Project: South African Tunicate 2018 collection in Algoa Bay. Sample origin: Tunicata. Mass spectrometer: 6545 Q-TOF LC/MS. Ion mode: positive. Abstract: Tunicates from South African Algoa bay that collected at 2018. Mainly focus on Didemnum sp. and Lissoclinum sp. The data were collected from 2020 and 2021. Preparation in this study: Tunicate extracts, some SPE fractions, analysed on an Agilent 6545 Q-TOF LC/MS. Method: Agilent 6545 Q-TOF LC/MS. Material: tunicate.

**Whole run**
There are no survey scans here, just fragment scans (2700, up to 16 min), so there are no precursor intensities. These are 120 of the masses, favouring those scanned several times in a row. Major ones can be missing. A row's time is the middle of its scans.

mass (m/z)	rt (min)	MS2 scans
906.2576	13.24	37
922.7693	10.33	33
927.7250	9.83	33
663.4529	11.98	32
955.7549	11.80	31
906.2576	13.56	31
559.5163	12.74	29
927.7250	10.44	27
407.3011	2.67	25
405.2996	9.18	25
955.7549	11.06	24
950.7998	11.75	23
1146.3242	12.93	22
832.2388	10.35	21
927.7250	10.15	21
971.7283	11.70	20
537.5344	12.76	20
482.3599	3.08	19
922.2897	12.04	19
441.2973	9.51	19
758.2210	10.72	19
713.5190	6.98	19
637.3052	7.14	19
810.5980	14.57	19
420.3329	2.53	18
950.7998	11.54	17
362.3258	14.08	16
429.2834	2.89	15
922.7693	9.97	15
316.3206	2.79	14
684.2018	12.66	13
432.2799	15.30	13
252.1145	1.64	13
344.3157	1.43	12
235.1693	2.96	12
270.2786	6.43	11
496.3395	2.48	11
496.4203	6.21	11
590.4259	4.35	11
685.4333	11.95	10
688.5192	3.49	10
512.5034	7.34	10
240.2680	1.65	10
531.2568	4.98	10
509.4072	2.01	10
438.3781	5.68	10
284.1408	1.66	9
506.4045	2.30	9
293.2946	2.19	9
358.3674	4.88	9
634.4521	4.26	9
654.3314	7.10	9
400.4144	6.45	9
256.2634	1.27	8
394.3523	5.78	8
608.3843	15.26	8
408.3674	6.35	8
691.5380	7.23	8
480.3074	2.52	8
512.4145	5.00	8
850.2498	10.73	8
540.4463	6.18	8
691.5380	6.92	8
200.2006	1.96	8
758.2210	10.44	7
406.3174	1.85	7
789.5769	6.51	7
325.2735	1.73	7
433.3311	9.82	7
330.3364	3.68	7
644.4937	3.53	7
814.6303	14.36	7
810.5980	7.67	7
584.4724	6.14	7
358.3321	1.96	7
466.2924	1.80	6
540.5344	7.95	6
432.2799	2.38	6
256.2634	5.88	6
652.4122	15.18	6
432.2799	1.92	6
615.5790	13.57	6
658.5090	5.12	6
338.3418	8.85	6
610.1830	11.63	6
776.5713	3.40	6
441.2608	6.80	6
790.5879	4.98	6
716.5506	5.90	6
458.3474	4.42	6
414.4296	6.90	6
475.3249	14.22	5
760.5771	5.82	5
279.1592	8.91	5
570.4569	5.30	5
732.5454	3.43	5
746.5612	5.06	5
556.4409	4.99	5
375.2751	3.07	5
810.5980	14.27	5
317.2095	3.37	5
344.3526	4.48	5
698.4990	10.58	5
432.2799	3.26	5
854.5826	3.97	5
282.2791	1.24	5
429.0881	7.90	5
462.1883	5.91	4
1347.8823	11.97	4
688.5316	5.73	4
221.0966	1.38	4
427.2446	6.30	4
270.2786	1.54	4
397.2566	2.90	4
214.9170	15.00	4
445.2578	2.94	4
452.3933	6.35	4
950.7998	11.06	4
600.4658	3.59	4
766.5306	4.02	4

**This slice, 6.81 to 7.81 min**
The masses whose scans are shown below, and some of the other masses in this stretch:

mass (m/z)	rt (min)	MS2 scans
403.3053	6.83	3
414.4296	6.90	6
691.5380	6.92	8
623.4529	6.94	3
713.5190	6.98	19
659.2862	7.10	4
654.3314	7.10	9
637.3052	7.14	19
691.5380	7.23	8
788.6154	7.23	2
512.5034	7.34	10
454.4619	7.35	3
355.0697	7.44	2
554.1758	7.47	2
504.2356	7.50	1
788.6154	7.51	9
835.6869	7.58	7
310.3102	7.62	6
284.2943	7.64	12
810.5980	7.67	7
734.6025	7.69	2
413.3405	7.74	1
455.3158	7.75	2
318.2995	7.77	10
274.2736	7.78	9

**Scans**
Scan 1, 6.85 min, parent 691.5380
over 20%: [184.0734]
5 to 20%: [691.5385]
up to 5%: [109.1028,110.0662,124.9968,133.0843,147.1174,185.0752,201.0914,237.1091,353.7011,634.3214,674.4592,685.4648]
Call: Likely formula C37H75N2O7P ([M+H]+, ion C37H76N2O7P+). (p = 0.75)

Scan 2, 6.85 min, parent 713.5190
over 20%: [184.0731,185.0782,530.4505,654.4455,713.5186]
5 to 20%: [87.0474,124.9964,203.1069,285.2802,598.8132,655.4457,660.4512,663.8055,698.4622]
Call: Comes out with scan 1, and together they fit one molecule, C37H75N2O7P, as [M+H]+ there and [M+Na]+ here. A weak lead: SM 32:1;O3, C37H75N2O7P, [M+Na]+. This scan alone may not settle the call. (p = 0.68).
Peak assignments:
- 124.9964 = C2H2N2NaO3+
- 185.0782 = C7H14NaO4+
- 203.1069 = C13H15O2+
- 285.2802 = C18H37O2+
- 654.4455 = C34H66NNaO7P+ loss of C3H9N
- 713.5186 = C37H75N2NaO7P+ precursor

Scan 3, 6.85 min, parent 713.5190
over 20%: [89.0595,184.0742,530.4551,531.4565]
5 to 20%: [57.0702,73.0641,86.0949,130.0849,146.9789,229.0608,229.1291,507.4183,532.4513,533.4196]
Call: Elutes with scan 1, and the two masses fit one molecule, C37H75N2O7P, as [M+H]+ there and [M+Na]+ here. A weak lead: SM 32:1;O3, C37H75N2O7P, [M+Na]+. This scan alone may not settle the call. (p = 0.68).
Peak assignments:
- 57.0702 = C4H9+
- 73.0641 = C4H9O+

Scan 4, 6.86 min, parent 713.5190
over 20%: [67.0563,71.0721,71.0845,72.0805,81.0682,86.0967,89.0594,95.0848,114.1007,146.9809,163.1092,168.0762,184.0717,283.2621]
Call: Comes out with scan 1, and the two masses fit one molecule, C37H75N2O7P, as [M+H]+ there and [M+Na]+ here. A weak lead: SM 32:1;O3, C37H75N2O7P, [M+Na]+. This scan alone may not settle the call. (p = 0.69).
Peak assignments:
- 72.0805 = C4H10N+
- 86.0967 = C5H12N+
- 95.0848 = C7H11+
- 163.1092 = C9H16NaO+
- 283.2621 = C18H35O2+

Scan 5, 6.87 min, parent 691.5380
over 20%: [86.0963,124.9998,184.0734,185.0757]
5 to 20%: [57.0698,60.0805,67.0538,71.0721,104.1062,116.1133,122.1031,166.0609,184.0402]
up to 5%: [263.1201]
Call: Elutes with scan 2, and the two masses fit one molecule, C37H75N2O7P, as [M+Na]+ there and [M+H]+ here. So this ion is probably C37H76N2O7P+.
Peak assignments:
- 57.0698 = C4H9+
- 60.0805 = C3H10N+
- 67.0538 = C5H7+
- 86.0963 = C5H12N+
- 104.1062 = C5H14NO+
- 124.9998 = C2H6O4P+
- 184.0402 = C11H6NO2+

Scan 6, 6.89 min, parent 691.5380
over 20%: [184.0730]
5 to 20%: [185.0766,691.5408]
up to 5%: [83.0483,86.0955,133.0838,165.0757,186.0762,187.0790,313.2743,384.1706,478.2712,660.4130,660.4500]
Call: Appears at about the same time as scan 2, and together they fit one molecule, C37H75N2O7P, as [M+Na]+ there and [M+H]+ here. So this ion is probably C37H76N2O7P+.

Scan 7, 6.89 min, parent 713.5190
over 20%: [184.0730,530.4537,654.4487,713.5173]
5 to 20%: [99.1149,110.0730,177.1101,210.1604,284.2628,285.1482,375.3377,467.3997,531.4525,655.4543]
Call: Comes out with scan 1, and the two masses fit one molecule, C37H75N2O7P, as [M+H]+ there and [M+Na]+ here. A weak lead: SM 32:1;O3, C37H75N2O7P, [M+Na]+. This scan alone may not settle the call. (p = 0.69).
Peak assignments:
- 654.4487 = C34H66NNaO7P+ loss of C3H9N
- 713.5173 = C37H75N2NaO7P+ precursor

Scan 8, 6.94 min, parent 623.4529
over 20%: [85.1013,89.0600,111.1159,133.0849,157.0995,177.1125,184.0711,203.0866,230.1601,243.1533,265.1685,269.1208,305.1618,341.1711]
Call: Small ions: 111.1159 C8H15+, 89.0600 C4H9O2+, 85.1013 C6H13+.

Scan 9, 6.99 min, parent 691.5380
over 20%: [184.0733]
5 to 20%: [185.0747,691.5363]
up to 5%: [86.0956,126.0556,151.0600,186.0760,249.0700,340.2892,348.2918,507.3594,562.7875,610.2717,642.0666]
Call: Comes out with scan 2, and the two masses fit one molecule, C37H75N2O7P, as [M+Na]+ there and [M+H]+ here. That would make the ion C37H76N2O7P+.

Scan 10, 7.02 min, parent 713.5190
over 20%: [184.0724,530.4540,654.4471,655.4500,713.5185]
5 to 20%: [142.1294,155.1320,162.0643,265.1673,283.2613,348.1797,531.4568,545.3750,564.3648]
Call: Elutes with scan 1, and the two masses fit one molecule, C37H75N2O7P, as [M+H]+ there and [M+Na]+ here. A weak lead: SM 32:1;O3, C37H75N2O7P, [M+Na]+. This scan alone may not settle the call. (p = 0.68).
Peak assignments:
- 654.4471 = C34H66NNaO7P+ loss of C3H9N
- 713.5185 = C37H75N2NaO7P+ precursor

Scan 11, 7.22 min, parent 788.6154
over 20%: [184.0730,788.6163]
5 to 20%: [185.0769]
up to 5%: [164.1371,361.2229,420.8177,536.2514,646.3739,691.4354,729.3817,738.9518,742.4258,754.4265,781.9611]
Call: Lipid: PC 36:1 (C44H86NO8P, [M+H]+). Only the total of carbons and double bonds is known.

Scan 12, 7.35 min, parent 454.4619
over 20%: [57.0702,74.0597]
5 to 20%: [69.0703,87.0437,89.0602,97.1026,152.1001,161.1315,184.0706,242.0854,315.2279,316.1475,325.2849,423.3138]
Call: Best ion formula, uncertain: C29H60NO2+. (p = 0.74).
Peak assignments:
- 57.0702 = C4H9+
- 69.0703 = C5H9+
- 87.0437 = C4H7O2+
- 161.1315 = C12H17+

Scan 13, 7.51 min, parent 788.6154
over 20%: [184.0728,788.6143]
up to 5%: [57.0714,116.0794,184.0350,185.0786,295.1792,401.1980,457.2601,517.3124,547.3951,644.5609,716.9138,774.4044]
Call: PC 36:1, C44H86NO8P, [M+H]+; phosphatidylcholine by its class-specific fragments.

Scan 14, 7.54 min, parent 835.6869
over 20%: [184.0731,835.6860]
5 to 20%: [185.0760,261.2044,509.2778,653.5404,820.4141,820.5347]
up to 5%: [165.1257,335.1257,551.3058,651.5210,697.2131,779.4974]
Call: Best ion formula, uncertain: C46H96N2O8P+. (p = 0.57).
Peak assignments:
- 261.2044 = C14H29O4+
- 835.6860 = C46H96N2O8P+ precursor

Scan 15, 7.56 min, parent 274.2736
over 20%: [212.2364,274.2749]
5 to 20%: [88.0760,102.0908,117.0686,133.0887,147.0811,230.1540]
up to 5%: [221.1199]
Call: Ion formula C16H36NO2+; adduct and structure open. (p = 0.99). Likely class: Fatty Acyls.
Peak assignments:
- 88.0760 = C4H10NO+
- 102.0908 = C5H12NO+
- 212.2364 = C14H30N+ loss of C2H6O2
- 274.2749 = C16H36NO2+ precursor

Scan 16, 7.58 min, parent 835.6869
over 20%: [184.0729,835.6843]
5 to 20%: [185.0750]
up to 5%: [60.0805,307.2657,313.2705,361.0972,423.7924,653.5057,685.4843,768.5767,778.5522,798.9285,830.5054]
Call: Ion formula C46H96N2O8P+; adduct and structure open. (p = 0.97). Likely class: Glycerophospholipids. This scan alone may not settle the call.
Peak assignments:
- 60.0805 = C3H10N+
- 835.6843 = C46H96N2O8P+ precursor

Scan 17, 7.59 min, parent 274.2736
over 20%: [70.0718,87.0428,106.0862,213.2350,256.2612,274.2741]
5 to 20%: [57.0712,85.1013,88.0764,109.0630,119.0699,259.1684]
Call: [M+H]+ of C16H35NO2; a weak lead is Lauryldiethanolamine, CCCCCCCCCCCCN(CCO)CCO or something close to it.

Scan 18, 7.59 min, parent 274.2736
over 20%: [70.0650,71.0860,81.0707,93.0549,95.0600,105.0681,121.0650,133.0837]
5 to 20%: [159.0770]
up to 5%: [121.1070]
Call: Best ion formula, uncertain: C16H36NO2+.

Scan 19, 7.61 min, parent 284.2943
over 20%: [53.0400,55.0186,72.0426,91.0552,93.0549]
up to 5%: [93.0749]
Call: Best ion formula, uncertain: C18H38NO+. Much of the strong signal is not assigned to this ion.

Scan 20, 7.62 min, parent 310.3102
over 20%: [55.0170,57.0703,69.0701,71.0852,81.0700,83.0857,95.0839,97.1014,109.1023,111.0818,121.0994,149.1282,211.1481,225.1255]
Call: A weak lead: FA 20:1 amide, C20H39NO, [M+H]+. (p = 0.57).
Peak assignments:
- 55.0170 = C3H3O+
- 57.0703 = C4H9+
- 69.0701 = C5H9+
- 71.0852 = C5H11+
- 81.0700 = C6H9+
- 83.0857 = C6H11+
- 97.1014 = C7H13+

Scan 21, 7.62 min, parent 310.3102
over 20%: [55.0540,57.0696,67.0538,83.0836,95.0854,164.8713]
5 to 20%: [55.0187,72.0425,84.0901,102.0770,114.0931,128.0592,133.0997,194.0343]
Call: Best ion formula, uncertain: C20H40NO+. (p = 0.89).
Peak assignments:
- 55.0187 = C3H3O+
- 55.0540 = C4H7+
- 57.0696 = C4H9+
- 67.0538 = C5H7+
- 95.0854 = C7H11+

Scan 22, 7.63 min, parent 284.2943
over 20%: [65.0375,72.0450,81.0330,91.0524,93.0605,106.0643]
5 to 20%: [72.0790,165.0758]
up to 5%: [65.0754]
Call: Best ion formula, uncertain: C18H38NO+.

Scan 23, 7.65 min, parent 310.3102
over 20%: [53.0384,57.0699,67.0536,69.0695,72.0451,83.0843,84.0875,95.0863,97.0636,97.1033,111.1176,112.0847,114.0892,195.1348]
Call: Likely formula C20H39NO ([M+H]+, ion C20H40NO+).

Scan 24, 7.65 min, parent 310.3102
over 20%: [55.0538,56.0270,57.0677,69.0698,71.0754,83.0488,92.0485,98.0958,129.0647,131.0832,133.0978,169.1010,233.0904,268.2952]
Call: Best ion formula, uncertain: C20H40NO+.

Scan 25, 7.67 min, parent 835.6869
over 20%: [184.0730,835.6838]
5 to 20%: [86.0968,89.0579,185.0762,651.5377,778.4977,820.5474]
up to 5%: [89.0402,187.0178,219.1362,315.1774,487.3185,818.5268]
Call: Ion formula C46H96N2O8P+; adduct and structure open. This scan alone may not settle the call. (p = 0.97).
Peak assignments:
- 86.0968 = C5H12N+
- 835.6838 = C46H96N2O8P+ precursor

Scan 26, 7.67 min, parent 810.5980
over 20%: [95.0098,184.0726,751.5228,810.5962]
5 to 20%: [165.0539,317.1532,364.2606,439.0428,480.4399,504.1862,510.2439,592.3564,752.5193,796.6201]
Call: Ion formula C44H86NNaO8P+; adduct and structure open. (p = 0.91). Likely class: Glycerophospholipids. Another ion of the same compound would help confirm this.
Peak assignments:
- 95.0098 = C3H4NaO2+
- 165.0539 = C9H9O3+
- 751.5228 = C41H77NaO8P+ loss of C3H9N
- 752.5193 = C40H76NNaO8P+ loss of C4H10
- 810.5962 = C44H86NNaO8P+ precursor

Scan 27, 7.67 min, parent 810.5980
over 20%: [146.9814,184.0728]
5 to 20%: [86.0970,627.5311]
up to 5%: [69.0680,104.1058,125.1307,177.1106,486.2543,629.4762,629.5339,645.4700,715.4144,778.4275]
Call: Probably PC 38:4, C46H84NO8P, as [M+H]+. (p = 0.78).
Peak assignments:
- 86.0970 = C5H12N+
- 627.5311 = C41H71O4+

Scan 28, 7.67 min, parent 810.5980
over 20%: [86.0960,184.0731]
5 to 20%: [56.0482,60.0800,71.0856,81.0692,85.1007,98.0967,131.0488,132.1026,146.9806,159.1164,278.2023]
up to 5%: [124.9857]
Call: Likely formula C46H84NO8P ([M+H]+, ion C46H85NO8P+). (p = 0.92). Likely class: Glycerophospholipids.
Peak assignments:
- 60.0800 = C3H10N+
- 71.0856 = C5H11+
- 81.0692 = C6H9+
- 85.1007 = C6H13+
- 86.0960 = C5H12N+
- 98.0967 = C6H12N+
- 131.0488 = C9H7O+
- 132.1026 = C6H14NO2+
- 159.1164 = C12H15+

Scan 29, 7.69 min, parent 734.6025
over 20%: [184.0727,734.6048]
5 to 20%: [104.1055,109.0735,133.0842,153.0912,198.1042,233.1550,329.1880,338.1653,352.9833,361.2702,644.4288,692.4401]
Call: [M+H]+ of PC O-33:0, C41H84NO7P (rule-based lipid annotation).
Peak assignments:
- 153.0912 = C9H13O2+
- 734.6048 = C41H85NO7P+ precursor

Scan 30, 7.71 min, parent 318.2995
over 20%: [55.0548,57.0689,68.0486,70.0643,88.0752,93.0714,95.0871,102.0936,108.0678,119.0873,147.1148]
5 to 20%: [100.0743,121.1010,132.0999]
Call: Best ion formula, uncertain: C18H40NO3+. (p = 0.76).
Peak assignments:
- 55.0548 = C4H7+
- 57.0689 = C4H9+
- 121.1010 = C9H13+

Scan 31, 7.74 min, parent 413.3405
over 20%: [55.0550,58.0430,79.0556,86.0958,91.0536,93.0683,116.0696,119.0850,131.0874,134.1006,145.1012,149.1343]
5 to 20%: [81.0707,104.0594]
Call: Small ions: 145.1012 C11H13+, 119.0850 C9H11+, 91.0536 C7H7+, 86.0958 C5H12N+, 81.0707 C6H9+, 55.0550 C4H7+.

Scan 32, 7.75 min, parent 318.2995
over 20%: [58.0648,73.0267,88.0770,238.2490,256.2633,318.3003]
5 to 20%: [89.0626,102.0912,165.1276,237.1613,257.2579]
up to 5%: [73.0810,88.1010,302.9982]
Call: Best ion formula, uncertain: C18H40NO3+.

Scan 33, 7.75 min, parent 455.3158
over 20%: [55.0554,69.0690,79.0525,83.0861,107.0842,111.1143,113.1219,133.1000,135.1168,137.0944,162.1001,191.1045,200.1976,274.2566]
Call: Best ion formula, uncertain: C29H43O4+. This scan alone may not settle the call. Much of the strong signal is not assigned to this ion.

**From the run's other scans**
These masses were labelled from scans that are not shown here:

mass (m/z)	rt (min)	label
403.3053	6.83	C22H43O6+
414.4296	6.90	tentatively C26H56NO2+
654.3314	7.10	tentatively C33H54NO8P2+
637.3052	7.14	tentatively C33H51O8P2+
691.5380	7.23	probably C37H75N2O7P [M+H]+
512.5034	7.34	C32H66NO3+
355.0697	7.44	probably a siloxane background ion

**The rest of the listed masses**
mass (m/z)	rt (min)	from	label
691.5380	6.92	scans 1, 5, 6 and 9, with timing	probably [M+H]+ of the molecule that gives 713.5190 (tentatively SM 32:1;O3)
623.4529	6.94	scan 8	not assigned
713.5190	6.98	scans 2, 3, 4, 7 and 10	tentatively SM 32:1;O3, C37H75N2O7P [M+Na]+
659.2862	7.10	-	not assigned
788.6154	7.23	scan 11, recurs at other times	PC 36:1, C44H86NO8P [M+H]+ (perhaps background, or a peak's tail)
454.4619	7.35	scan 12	tentatively C29H60NO2+
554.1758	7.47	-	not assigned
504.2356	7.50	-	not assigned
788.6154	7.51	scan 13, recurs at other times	PC 36:1, C44H86NO8P [M+H]+ (perhaps background, or a peak's tail)
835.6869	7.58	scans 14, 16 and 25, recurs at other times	tentatively C46H96N2O8P+ (perhaps background, or a peak's tail)
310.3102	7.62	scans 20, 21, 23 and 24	tentatively FA 20:1 amide, C20H39NO [M+H]+
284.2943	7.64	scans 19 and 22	tentatively C18H38NO+ (the spectrum may be mixed)
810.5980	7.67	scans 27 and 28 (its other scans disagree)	likely PC 38:4, C46H84NO8P [M+H]+
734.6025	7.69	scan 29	PC O-33:0, C41H84NO7P [M+H]+
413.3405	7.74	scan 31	not assigned
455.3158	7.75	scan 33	tentatively C29H43O4+ (the spectrum may be mixed)
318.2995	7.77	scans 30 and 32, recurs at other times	tentatively C18H40NO3+ (perhaps background, or a peak's tail)
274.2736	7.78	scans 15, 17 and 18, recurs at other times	tentatively Lauryldiethanolamine or an isomer, C16H35NO2 [M+H]+, usually a lab contaminant (perhaps background, or a peak's tail)

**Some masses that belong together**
- At 6.98 min, 2 masses probably come from one molecule, tentatively SM 32:1;O3 (C37H75N2O7P): 713.5190 [M+Na]+ and 691.5380 [M+H]+.